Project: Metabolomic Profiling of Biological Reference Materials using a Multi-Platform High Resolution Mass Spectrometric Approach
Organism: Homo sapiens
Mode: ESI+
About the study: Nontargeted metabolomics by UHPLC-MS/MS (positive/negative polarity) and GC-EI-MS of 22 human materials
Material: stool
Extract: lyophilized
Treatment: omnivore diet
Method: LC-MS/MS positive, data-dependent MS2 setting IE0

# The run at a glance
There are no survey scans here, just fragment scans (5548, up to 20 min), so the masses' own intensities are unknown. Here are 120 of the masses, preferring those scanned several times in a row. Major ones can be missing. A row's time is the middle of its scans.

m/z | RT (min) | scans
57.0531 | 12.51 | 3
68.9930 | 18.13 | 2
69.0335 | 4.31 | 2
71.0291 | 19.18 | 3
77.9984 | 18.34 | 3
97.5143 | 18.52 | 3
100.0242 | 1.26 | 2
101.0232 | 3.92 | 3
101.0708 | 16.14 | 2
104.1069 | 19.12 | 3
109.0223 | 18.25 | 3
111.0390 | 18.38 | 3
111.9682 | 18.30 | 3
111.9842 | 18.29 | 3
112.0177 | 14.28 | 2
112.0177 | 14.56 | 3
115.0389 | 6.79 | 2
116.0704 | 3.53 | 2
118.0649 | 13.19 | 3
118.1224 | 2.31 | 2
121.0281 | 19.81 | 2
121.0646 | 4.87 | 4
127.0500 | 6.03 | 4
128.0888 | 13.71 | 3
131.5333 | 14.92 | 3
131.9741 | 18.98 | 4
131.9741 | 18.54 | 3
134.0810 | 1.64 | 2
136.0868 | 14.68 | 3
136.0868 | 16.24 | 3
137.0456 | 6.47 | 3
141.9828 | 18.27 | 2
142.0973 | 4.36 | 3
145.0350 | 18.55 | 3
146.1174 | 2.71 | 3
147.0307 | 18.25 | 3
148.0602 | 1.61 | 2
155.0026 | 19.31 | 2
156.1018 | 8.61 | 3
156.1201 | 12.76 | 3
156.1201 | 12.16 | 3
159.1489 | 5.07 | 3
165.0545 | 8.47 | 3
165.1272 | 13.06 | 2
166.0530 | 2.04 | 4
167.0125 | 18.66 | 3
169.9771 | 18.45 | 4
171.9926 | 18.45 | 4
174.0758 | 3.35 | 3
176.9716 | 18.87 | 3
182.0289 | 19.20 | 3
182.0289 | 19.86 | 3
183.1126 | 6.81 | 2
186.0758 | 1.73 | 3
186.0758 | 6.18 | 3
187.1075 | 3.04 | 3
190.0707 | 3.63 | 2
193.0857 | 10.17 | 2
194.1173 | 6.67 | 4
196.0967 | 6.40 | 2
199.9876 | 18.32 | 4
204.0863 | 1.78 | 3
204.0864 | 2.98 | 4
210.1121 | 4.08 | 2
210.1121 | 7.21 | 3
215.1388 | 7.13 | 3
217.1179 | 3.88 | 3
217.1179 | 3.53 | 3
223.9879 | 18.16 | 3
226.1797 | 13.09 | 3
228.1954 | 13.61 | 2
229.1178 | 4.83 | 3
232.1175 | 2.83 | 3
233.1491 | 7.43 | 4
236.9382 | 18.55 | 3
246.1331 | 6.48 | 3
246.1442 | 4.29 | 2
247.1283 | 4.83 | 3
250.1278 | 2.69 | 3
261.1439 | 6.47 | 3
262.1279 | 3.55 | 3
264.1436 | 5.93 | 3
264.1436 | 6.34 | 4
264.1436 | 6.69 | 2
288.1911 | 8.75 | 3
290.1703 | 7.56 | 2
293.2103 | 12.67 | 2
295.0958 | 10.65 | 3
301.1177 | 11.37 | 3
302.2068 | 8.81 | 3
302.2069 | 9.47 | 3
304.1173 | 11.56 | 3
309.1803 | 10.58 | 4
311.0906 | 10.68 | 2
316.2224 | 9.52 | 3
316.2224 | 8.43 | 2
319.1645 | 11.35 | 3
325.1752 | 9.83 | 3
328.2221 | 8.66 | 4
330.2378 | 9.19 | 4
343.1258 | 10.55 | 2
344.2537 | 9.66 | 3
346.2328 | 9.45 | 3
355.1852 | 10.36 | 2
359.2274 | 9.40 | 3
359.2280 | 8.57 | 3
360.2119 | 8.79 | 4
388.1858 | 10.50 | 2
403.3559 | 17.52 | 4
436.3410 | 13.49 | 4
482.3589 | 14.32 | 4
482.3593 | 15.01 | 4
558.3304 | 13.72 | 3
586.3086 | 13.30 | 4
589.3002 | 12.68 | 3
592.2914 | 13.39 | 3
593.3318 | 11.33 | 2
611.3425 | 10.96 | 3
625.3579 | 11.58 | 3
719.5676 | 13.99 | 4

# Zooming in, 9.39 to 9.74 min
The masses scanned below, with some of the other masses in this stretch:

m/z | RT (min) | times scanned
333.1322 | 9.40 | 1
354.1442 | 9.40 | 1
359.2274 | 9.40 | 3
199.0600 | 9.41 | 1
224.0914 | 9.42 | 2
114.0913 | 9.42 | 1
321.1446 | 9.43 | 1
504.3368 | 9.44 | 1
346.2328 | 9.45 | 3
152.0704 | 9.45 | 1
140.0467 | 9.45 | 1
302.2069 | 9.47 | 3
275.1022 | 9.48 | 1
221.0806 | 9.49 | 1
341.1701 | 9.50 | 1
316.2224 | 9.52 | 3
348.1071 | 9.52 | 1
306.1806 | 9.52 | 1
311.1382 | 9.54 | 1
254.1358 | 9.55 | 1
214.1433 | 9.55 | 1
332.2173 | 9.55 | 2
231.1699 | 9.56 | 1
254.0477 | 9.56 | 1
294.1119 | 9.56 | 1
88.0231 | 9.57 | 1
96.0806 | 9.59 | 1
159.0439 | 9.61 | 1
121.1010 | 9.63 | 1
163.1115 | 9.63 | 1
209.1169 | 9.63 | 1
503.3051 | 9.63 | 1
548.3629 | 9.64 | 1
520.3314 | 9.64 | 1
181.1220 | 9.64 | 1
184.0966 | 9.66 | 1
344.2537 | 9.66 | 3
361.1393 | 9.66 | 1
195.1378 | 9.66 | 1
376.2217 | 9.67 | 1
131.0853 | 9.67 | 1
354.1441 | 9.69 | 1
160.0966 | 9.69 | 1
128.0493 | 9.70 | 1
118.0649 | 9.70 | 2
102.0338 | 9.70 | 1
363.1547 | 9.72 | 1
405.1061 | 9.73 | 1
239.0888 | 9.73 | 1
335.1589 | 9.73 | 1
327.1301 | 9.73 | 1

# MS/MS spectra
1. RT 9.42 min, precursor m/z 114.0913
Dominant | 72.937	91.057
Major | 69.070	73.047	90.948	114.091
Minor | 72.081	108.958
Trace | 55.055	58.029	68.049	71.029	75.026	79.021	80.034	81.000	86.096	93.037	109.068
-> Composition C6H12NO+; not identified further. A better scan would help confirm this. Some main peaks are unassigned, so the spectrum may be mixed.

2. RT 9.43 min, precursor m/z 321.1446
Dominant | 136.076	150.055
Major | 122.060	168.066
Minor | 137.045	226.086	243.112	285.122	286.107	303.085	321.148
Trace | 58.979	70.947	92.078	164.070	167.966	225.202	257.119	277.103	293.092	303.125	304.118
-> Best ion formula, uncertain: C16H21N2O5+. Estimated probability 0.56.
Annotated peaks: 321.148 precursor; 286.107 C16H16NO4+ (H2O + NH3 lost); 243.112 C14H15N2O2+ (C2H6O3 lost); 226.086 C14H12NO2+; 168.066 C8H10NO3+; 164.070 C9H10NO2+; 150.055 C8H8NO2+; 136.076 C8H10NO+; 122.060 C7H8NO+
Possible structures for C16H20N2O5 [M+H]+ (probability): CC1=C(O)C(=CO)C(CO)=CN1Cc1cnc(C)c(O)c1CO: 0.07; Cc1ncc(Cc2nc(C)c(O)c(CO)c2CO)c(CO)c1O: 0.04; Cc1ncc(CO)c(Cc2nc(C)c(O)c(CO)c2CO)c1O: 0.04; CC1=C(O)C(=CO)C(CO)=CN1Cc1c(CO)cnc(C)c1O: 0.03; none of these: 0.82

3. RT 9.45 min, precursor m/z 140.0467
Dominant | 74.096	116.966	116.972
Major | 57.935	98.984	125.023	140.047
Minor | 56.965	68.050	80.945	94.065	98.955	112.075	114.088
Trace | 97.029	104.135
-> Best ion formula, uncertain: C5H11KNO+. Another ion of the same compound would help confirm this. Some main peaks are unassigned, so the spectrum may be mixed.

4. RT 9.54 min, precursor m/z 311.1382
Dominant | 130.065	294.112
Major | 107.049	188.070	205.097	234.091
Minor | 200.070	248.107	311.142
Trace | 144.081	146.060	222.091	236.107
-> [M+H]+ of C18H18N2O3; a weak lead is O=C(O)C(Cc1c[nH]c2ccccc12)NCc1ccc(O)cc1 or something close to it. Estimated probability 0.52.
Annotated peaks: 311.142 precursor; 294.112 C18H16NO3+ (NH3 lost); 248.107 C17H14NO+ (CH5NO2 lost); 234.091 C16H12NO+ (C2H7NO2 lost); 205.097 C11H13N2O2+; 200.070 C12H10NO2+; 188.070 C11H10NO2+; 130.065 C9H8N+; 107.049 C7H7O+
Possible structures for C18H18N2O3 [M+H]+ (probability): O=C(O)C(Cc1c[nH]c2ccccc12)NCc1ccc(O)cc1: 0.31; none of these: 0.69

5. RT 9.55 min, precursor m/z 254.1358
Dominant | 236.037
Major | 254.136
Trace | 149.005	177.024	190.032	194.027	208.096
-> Composition C11H21NNaO4+; not identified further. Another ion of the same compound would help confirm this.

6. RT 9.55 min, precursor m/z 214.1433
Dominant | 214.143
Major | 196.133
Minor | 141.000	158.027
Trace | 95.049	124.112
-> C11H20NO3+; most likely C11H19NO3 as [M+H]+. No structure assigned. Estimated probability 0.83.
Annotated peaks: 214.143 precursor; 196.133 C11H18NO2+ (H2O lost); 124.112 C8H14N+ (C3H6O3 lost); 95.049 C6H7O+

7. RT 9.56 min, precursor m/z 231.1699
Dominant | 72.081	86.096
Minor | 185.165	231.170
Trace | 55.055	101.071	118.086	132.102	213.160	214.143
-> [M+H]+ of C11H22N2O3; a weak lead is ValylIsoleucine, CCC(C)C(NC(=O)C(N)C(C)C)C(=O)O or something close to it. Estimated probability 0.55. Likely class: Carboxylic acids and derivatives.
Annotated peaks: 231.170 precursor; 185.165 C10H21N2O+ (CH2O2 lost); 132.102 C6H14NO2+ (C5H9NO lost); 86.096 C5H12N+; 72.081 C4H10N+

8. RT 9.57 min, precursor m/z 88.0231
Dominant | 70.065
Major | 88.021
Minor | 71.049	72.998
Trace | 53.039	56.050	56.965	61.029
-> Formula: undetermined. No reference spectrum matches.

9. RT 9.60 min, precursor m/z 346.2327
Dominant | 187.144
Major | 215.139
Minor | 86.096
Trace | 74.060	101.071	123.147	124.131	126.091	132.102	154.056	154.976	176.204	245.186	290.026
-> [M+H]+ of C16H31N3O5; a weak lead is Thr-Ile-Leu, CCC(C)C(NC(=O)C(N)C(C)O)C(=O)NC(CC(C)C)C(=O)O or something close to it. Estimated probability 0.51. Likely class: Polypeptides.
Annotated peaks: 245.186 C12H25N2O3+; 215.139 C10H19N2O3+; 187.144 C9H19N2O2+; 101.071 C4H9N2O+; 86.096 C5H12N+; 74.060 C3H8NO+
Possible structures for C16H31N3O5 [M+H]+ (probability): Thr-Ile-Leu, CCC(C)C(NC(=O)C(N)C(C)O)C(=O)NC(CC(C)C)C(=O)O: 0.09; Thr-Ile-Ile, CCC(C)C(NC(=O)C(NC(=O)C(N)C(C)O)C(C)CC)C(=O)O: 0.05; Thr-Leu-Leu, CC(C)CC(NC(=O)C(CC(C)C)NC(=O)C(N)C(C)O)C(=O)O: 0.05; Thr-Leu-Ile, CCC(C)C(NC(=O)C(CC(C)C)NC(=O)C(N)C(C)O)C(=O)O: 0.04; none of these: 0.77

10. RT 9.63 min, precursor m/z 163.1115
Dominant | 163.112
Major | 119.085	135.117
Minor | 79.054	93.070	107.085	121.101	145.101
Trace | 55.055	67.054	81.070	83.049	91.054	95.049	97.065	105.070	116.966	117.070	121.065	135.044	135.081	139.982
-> Composition C11H15O+; not identified further. Estimated probability 1.00.
Annotated peaks: 163.112 precursor; 145.101 C11H13+ (H2O lost); 135.117 C10H15+ (CO lost); 121.101 C9H13+ (C2H2O lost); 119.085 C9H11+ (C2H4O lost); 117.070 C9H9+ (C2H6O lost); 107.085 C8H11+ (C3H4O lost); 93.070 C7H9+ (C4H6O lost); 91.054 C7H7+ (C4H8O lost); 81.070 C6H9+ (C5H6O lost); 79.054 C6H7+ (C5H8O lost); 67.054 C5H7+ (C6H8O lost)

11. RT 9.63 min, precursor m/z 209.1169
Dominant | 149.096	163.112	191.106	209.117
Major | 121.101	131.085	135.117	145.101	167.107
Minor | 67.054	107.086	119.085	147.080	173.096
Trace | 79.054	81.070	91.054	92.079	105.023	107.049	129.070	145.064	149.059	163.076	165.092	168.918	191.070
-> Composition C12H17O3+; not identified further. Estimated probability 1.00.
Annotated peaks: 209.117 precursor; 191.106 C12H15O2+ (H2O lost); 173.096 C12H13O+ (2 H2O lost); 167.107 C10H15O2+ (C2H2O lost); 163.112 C11H15O+ (CH2O2 lost); 149.096 C10H13O+ (C2H4O2 lost); 147.080 C10H11O+ (C2H6O2 lost); 145.101 C11H13+ (CH2O2 + H2O lost); 135.117 C10H15+ (C2H2O3 lost); 131.085 C10H11+ (C2H6O3 lost); 129.070 C10H9+; 121.101 C9H13+ (C3H4O3 lost); 119.085 C9H11+ (C3H6O3 lost); 107.086 C8H11+; 67.054 C5H7+

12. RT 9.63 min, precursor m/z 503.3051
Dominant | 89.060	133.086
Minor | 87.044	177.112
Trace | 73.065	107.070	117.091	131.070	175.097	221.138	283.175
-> Putatively undecaethylene glycol (C22H46O12, [M+H]+): OCCOCCOCCOCCOCCOCCOCCOCCOCCOCCOCCO.
Annotated peaks: 283.175 C12H27O7+; 221.138 C10H21O5+; 177.112 C8H17O4+; 175.097 C8H15O4+; 133.086 C6H13O3+; 131.070 C6H11O3+; 117.091 C6H13O2+; 107.070 C4H11O3+; 89.060 C4H9O2+; 87.044 C4H7O2+

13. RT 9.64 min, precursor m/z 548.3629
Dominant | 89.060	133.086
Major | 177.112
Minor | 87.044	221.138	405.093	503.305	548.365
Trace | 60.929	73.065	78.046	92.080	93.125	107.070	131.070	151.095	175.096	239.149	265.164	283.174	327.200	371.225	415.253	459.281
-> C24H54NO12+; most likely C24H50O12 as [M+NH4]+. No structure assigned. Estimated probability 0.94. Likely class: Organooxygen compounds.
Annotated peaks: 548.365 precursor; 503.305 C22H47O12+ (C2H7N lost); 221.138 C10H21O5+; 177.112 C8H17O4+; 133.086 C6H13O3+; 131.070 C6H11O3+; 89.060 C4H9O2+; 87.044 C4H7O2+
Possible structures for C24H50O12 [M+NH4]+ (probability): CCOCCOCCOCCOCCOCCOCCOCCOCCOCCOCCOCCO (in silico): 0.13; none of these: 0.87

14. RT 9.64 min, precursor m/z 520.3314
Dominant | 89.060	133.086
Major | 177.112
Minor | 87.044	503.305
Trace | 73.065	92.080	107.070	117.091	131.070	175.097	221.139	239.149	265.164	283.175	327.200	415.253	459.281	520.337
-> Appears at about the same time as scan 12, and together they fit one molecule, C22H46O12, as [M+H]+ there and [M+NH4]+ here. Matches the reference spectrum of undecaethylene glycol. Formula C22H46O12, ion [M+NH4]+, structure OCCOCCOCCOCCOCCOCCOCCOCCOCCOCCOCCO.
Annotated peaks: 520.337 precursor; 503.305 C22H47O12+ (NH3 lost); 221.139 C10H21O5+; 177.112 C8H17O4+; 175.097 C8H15O4+; 133.086 C6H13O3+; 131.070 C6H11O3+; 89.060 C4H9O2+; 87.044 C4H7O2+; 73.065 C4H9O+

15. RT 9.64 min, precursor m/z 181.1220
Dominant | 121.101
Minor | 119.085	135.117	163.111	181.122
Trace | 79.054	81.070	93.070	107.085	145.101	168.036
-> C11H17O2+; most likely C11H16O2 as [M+H]+. No structure assigned. Estimated probability 0.89.
Annotated peaks: 181.122 precursor; 163.111 C11H15O+ (H2O lost); 135.117 C10H15+ (CH2O2 lost); 121.101 C9H13+ (C2H4O2 lost); 119.085 C9H11+ (C2H6O2 lost)

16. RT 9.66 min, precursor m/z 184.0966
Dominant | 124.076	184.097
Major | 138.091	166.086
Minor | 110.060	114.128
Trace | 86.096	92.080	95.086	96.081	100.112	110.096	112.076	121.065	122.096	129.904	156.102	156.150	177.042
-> C9H14NO3+; most likely C9H13NO3 as [M+H]+. No structure assigned. Estimated probability 0.90.
Annotated peaks: 184.097 precursor; 166.086 C9H12NO2+ (H2O lost); 138.091 C8H12NO+ (CH2O2 lost); 124.076 C7H10NO+ (C2H4O2 lost); 122.096 C8H12N+ (CH2O3 lost); 110.060 C6H8NO+ (C3H6O2 lost)
Possible structures for C9H13NO3 [M+H]+ (probability): CC1(C)OC(=O)C2C(=O)NCCC21: 0.07; O=C(O)CC12CCCN1C(=O)CC2 (in silico): 0.04; none of these: 0.89

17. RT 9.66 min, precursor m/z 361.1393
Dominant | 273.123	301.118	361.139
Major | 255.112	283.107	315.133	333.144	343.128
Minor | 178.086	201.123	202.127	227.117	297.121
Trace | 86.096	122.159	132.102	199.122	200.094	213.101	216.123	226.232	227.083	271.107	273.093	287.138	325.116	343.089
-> C18H21N2O6+; most likely C18H20N2O6 as [M+H]+. No structure assigned. Estimated probability 0.95.
Annotated peaks: 361.139 precursor; 343.128 C18H19N2O5+ (H2O lost); 333.144 C17H21N2O5+ (CO lost); 315.133 C17H19N2O4+ (CH2O2 lost); 301.118 C16H17N2O4+ (C2H4O2 lost); 283.107 C16H15N2O3+ (C2H6O3 lost); 273.123 C15H17N2O3+ (C3H4O3 lost); 255.112 C15H15N2O2+; 227.117 C14H15N2O+; 178.086 C10H12NO2+
Possible structures for C18H20N2O6 [M+H]+ (probability): CC1=C(CCC(=O)O)C(=Cc2[nH]c(C=O)c(C)c2CCC(=O)O)NC1=O (in silico): 0.09; Cc1c(-c2[nH]c(C=O)c(CCC(=O)O)c2C)[nH]c(C=O)c1CCC(=O)O (in silico): 0.03; Cc1c(C=O)[nH]c(-c2[nH]c(C=O)c(C)c2CCC(=O)O)c1CCC(=O)O (in silico): 0.03; none of these: 0.85

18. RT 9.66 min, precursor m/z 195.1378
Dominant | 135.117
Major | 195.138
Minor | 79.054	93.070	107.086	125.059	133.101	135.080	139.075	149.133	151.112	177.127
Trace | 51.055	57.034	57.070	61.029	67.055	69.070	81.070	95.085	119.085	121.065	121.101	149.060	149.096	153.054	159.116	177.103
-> Composition C12H19O2+; not identified further. Estimated probability 1.00.
Annotated peaks: 195.138 precursor; 177.127 C12H17O+ (H2O lost); 151.112 C10H15O+ (C2H4O lost); 149.133 C11H17+ (CH2O2 lost); 139.075 C8H11O2+ (C4H8 lost); 135.117 C10H15+ (C2H4O2 lost); 135.080 C9H11O+ (C3H8O lost); 133.101 C10H13+ (C2H6O2 lost); 125.059 C7H9O2+ (C5H10 lost); 121.101 C9H13+ (C3H6O2 lost); 107.086 C8H11+ (C4H8O2 lost); 93.070 C7H9+; 79.054 C6H7+

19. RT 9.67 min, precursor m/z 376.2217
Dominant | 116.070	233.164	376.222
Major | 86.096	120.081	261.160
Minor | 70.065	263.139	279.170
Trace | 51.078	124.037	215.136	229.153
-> [M+H]+ of C20H29N3O4; a weak lead is Leu-Phe-Pro, CC(C)CC(N)C(=O)NC(Cc1ccccc1)C(=O)N1CCCC1C(=O)O or something close to it. Estimated probability 0.52. Likely class: Carboxylic acids and derivatives.
Annotated peaks: 376.222 precursor; 279.170 C15H23N2O3+ (C5H7NO lost); 263.139 C14H19N2O3+; 261.160 C15H21N2O2+; 233.164 C14H21N2O+; 120.081 C8H10N+; 116.070 C5H10NO2+; 86.096 C5H12N+; 70.065 C4H8N+
Possible structures for C20H29N3O4 [M+H]+ (probability): Leu-Phe-Pro, CC(C)CC(N)C(=O)NC(Cc1ccccc1)C(=O)N1CCCC1C(=O)O: 0.25; Ile-Phe-Pro, CCC(C)C(N)C(=O)NC(Cc1ccccc1)C(=O)N1CCCC1C(=O)O: 0.09; Phe-Leu-Pro, CC(C)CC(NC(=O)C(N)Cc1ccccc1)C(=O)N1CCCC1C(=O)O: 0.04; Phe-Ile-Pro, CCC(C)C(NC(=O)C(N)Cc1ccccc1)C(=O)N1CCCC1C(=O)O: 0.04; none of these: 0.58

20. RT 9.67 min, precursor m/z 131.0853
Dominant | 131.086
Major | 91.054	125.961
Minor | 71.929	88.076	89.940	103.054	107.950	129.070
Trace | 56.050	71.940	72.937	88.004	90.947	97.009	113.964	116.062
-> Composition C10H11+; not identified further.

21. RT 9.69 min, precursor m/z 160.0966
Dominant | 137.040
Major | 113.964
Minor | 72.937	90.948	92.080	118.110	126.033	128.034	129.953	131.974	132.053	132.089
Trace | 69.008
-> Best ion formula, uncertain: C7H14NO3+. Some main peaks are unassigned, so the spectrum may be mixed.

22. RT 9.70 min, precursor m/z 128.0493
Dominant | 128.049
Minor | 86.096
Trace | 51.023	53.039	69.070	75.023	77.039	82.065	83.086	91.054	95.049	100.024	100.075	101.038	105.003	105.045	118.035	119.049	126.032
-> Best ion formula, uncertain: C9H6N+. This spectrum alone may not be enough to confirm it.

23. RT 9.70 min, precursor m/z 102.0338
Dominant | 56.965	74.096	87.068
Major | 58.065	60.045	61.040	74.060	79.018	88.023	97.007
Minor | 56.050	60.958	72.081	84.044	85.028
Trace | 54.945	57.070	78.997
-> Best ion formula, uncertain: C7H4N+. Another ion of the same compound would help confirm this.

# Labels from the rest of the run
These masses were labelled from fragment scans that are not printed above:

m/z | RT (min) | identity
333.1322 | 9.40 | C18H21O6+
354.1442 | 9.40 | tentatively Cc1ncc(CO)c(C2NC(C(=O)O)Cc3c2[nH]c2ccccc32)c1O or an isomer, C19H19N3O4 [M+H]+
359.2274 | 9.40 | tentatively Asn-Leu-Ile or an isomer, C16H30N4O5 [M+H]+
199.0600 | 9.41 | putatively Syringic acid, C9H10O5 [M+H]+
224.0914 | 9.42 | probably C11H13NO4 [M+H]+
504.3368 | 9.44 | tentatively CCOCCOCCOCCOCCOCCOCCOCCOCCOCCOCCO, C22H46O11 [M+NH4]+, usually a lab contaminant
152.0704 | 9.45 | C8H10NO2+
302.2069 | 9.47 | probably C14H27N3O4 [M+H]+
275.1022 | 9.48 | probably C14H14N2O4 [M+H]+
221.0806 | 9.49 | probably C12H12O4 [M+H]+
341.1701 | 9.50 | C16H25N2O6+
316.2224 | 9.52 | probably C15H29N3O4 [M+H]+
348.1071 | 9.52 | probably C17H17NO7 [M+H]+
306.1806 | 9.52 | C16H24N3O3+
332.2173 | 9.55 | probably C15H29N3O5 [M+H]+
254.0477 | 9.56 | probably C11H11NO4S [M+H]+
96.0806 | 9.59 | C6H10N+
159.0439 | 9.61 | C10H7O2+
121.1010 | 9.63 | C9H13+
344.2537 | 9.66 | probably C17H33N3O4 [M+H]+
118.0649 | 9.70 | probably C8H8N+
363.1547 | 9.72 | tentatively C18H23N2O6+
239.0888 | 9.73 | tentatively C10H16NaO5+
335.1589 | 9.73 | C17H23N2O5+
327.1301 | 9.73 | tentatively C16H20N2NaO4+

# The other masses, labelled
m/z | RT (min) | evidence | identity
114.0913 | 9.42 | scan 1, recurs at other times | probably C6H12NO+ (the spectrum may be mixed) (perhaps background, or a peak's tail)
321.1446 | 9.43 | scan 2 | tentatively C16H21N2O5+
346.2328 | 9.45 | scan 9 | tentatively Thr-Ile-Leu or an isomer, C16H31N3O5 [M+H]+
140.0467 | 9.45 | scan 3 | tentatively C5H11KNO+ (the spectrum may be mixed)
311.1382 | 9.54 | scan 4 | tentatively O=C(O)C(Cc1c[nH]c2ccccc12)NCc1ccc(O)cc1 or an isomer, C18H18N2O3 [M+H]+
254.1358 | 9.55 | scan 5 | probably C11H21NNaO4+
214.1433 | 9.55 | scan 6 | probably C11H19NO3 [M+H]+
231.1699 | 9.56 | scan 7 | tentatively ValylIsoleucine or an isomer, C11H22N2O3 [M+H]+
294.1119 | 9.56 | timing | probably [M+H-NH3]+ of the molecule that gives 311.1382 (tentatively O=C(O)C(Cc1c[nH]c2ccccc12)NCc1ccc(O)cc1 or an isomer)
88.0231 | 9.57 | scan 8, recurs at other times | no label (perhaps background, or a peak's tail)
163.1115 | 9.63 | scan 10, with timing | probably [M+H-H2O]+ of the molecule that gives 181.1220 (C11H16O2)
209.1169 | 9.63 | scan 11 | C12H17O3+
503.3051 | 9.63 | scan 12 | putatively undecaethylene glycol, C22H46O12 [M+H]+, usually a lab contaminant
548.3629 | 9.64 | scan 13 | probably C24H50O12 [M+NH4]+, in a PEG-type series, so probably a contaminant
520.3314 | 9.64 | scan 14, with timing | probably [M+NH4]+ of the molecule that gives 503.3051 (putatively undecaethylene glycol), usually a lab contaminant
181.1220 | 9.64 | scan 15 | probably C11H16O2 [M+H]+
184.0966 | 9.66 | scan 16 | probably C9H13NO3 [M+H]+
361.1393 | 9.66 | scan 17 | probably C18H20N2O6 [M+H]+
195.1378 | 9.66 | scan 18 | C12H19O2+
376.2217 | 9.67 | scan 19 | tentatively Leu-Phe-Pro or an isomer, C20H29N3O4 [M+H]+
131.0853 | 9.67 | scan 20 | probably C10H11+
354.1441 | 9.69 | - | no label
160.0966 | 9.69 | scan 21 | tentatively C7H14NO3+ (the spectrum may be mixed)
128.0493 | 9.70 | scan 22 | tentatively C9H6N+
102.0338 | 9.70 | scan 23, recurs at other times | tentatively C7H4N+ (perhaps background, or a peak's tail)
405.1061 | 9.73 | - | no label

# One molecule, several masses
- At 9.54 min, 2 masses probably come from one molecule, tentatively O=C(O)C(Cc1c[nH]c2ccccc12)NCc1ccc(O)cc1 or an isomer (C18H18N2O3): 311.1382 [M+H]+ and 294.1119 [M+H-NH3]+.
- At 9.63 min, 2 masses probably come from one molecule, putatively undecaethylene glycol (C22H46O12), usually a lab contaminant: 503.3051 [M+H]+ and 520.3314 [M+NH4]+.
- At 9.64 min, 2 masses probably come from one molecule, C11H16O2: 181.1220 [M+H]+ and 163.1115 [M+H-H2O]+.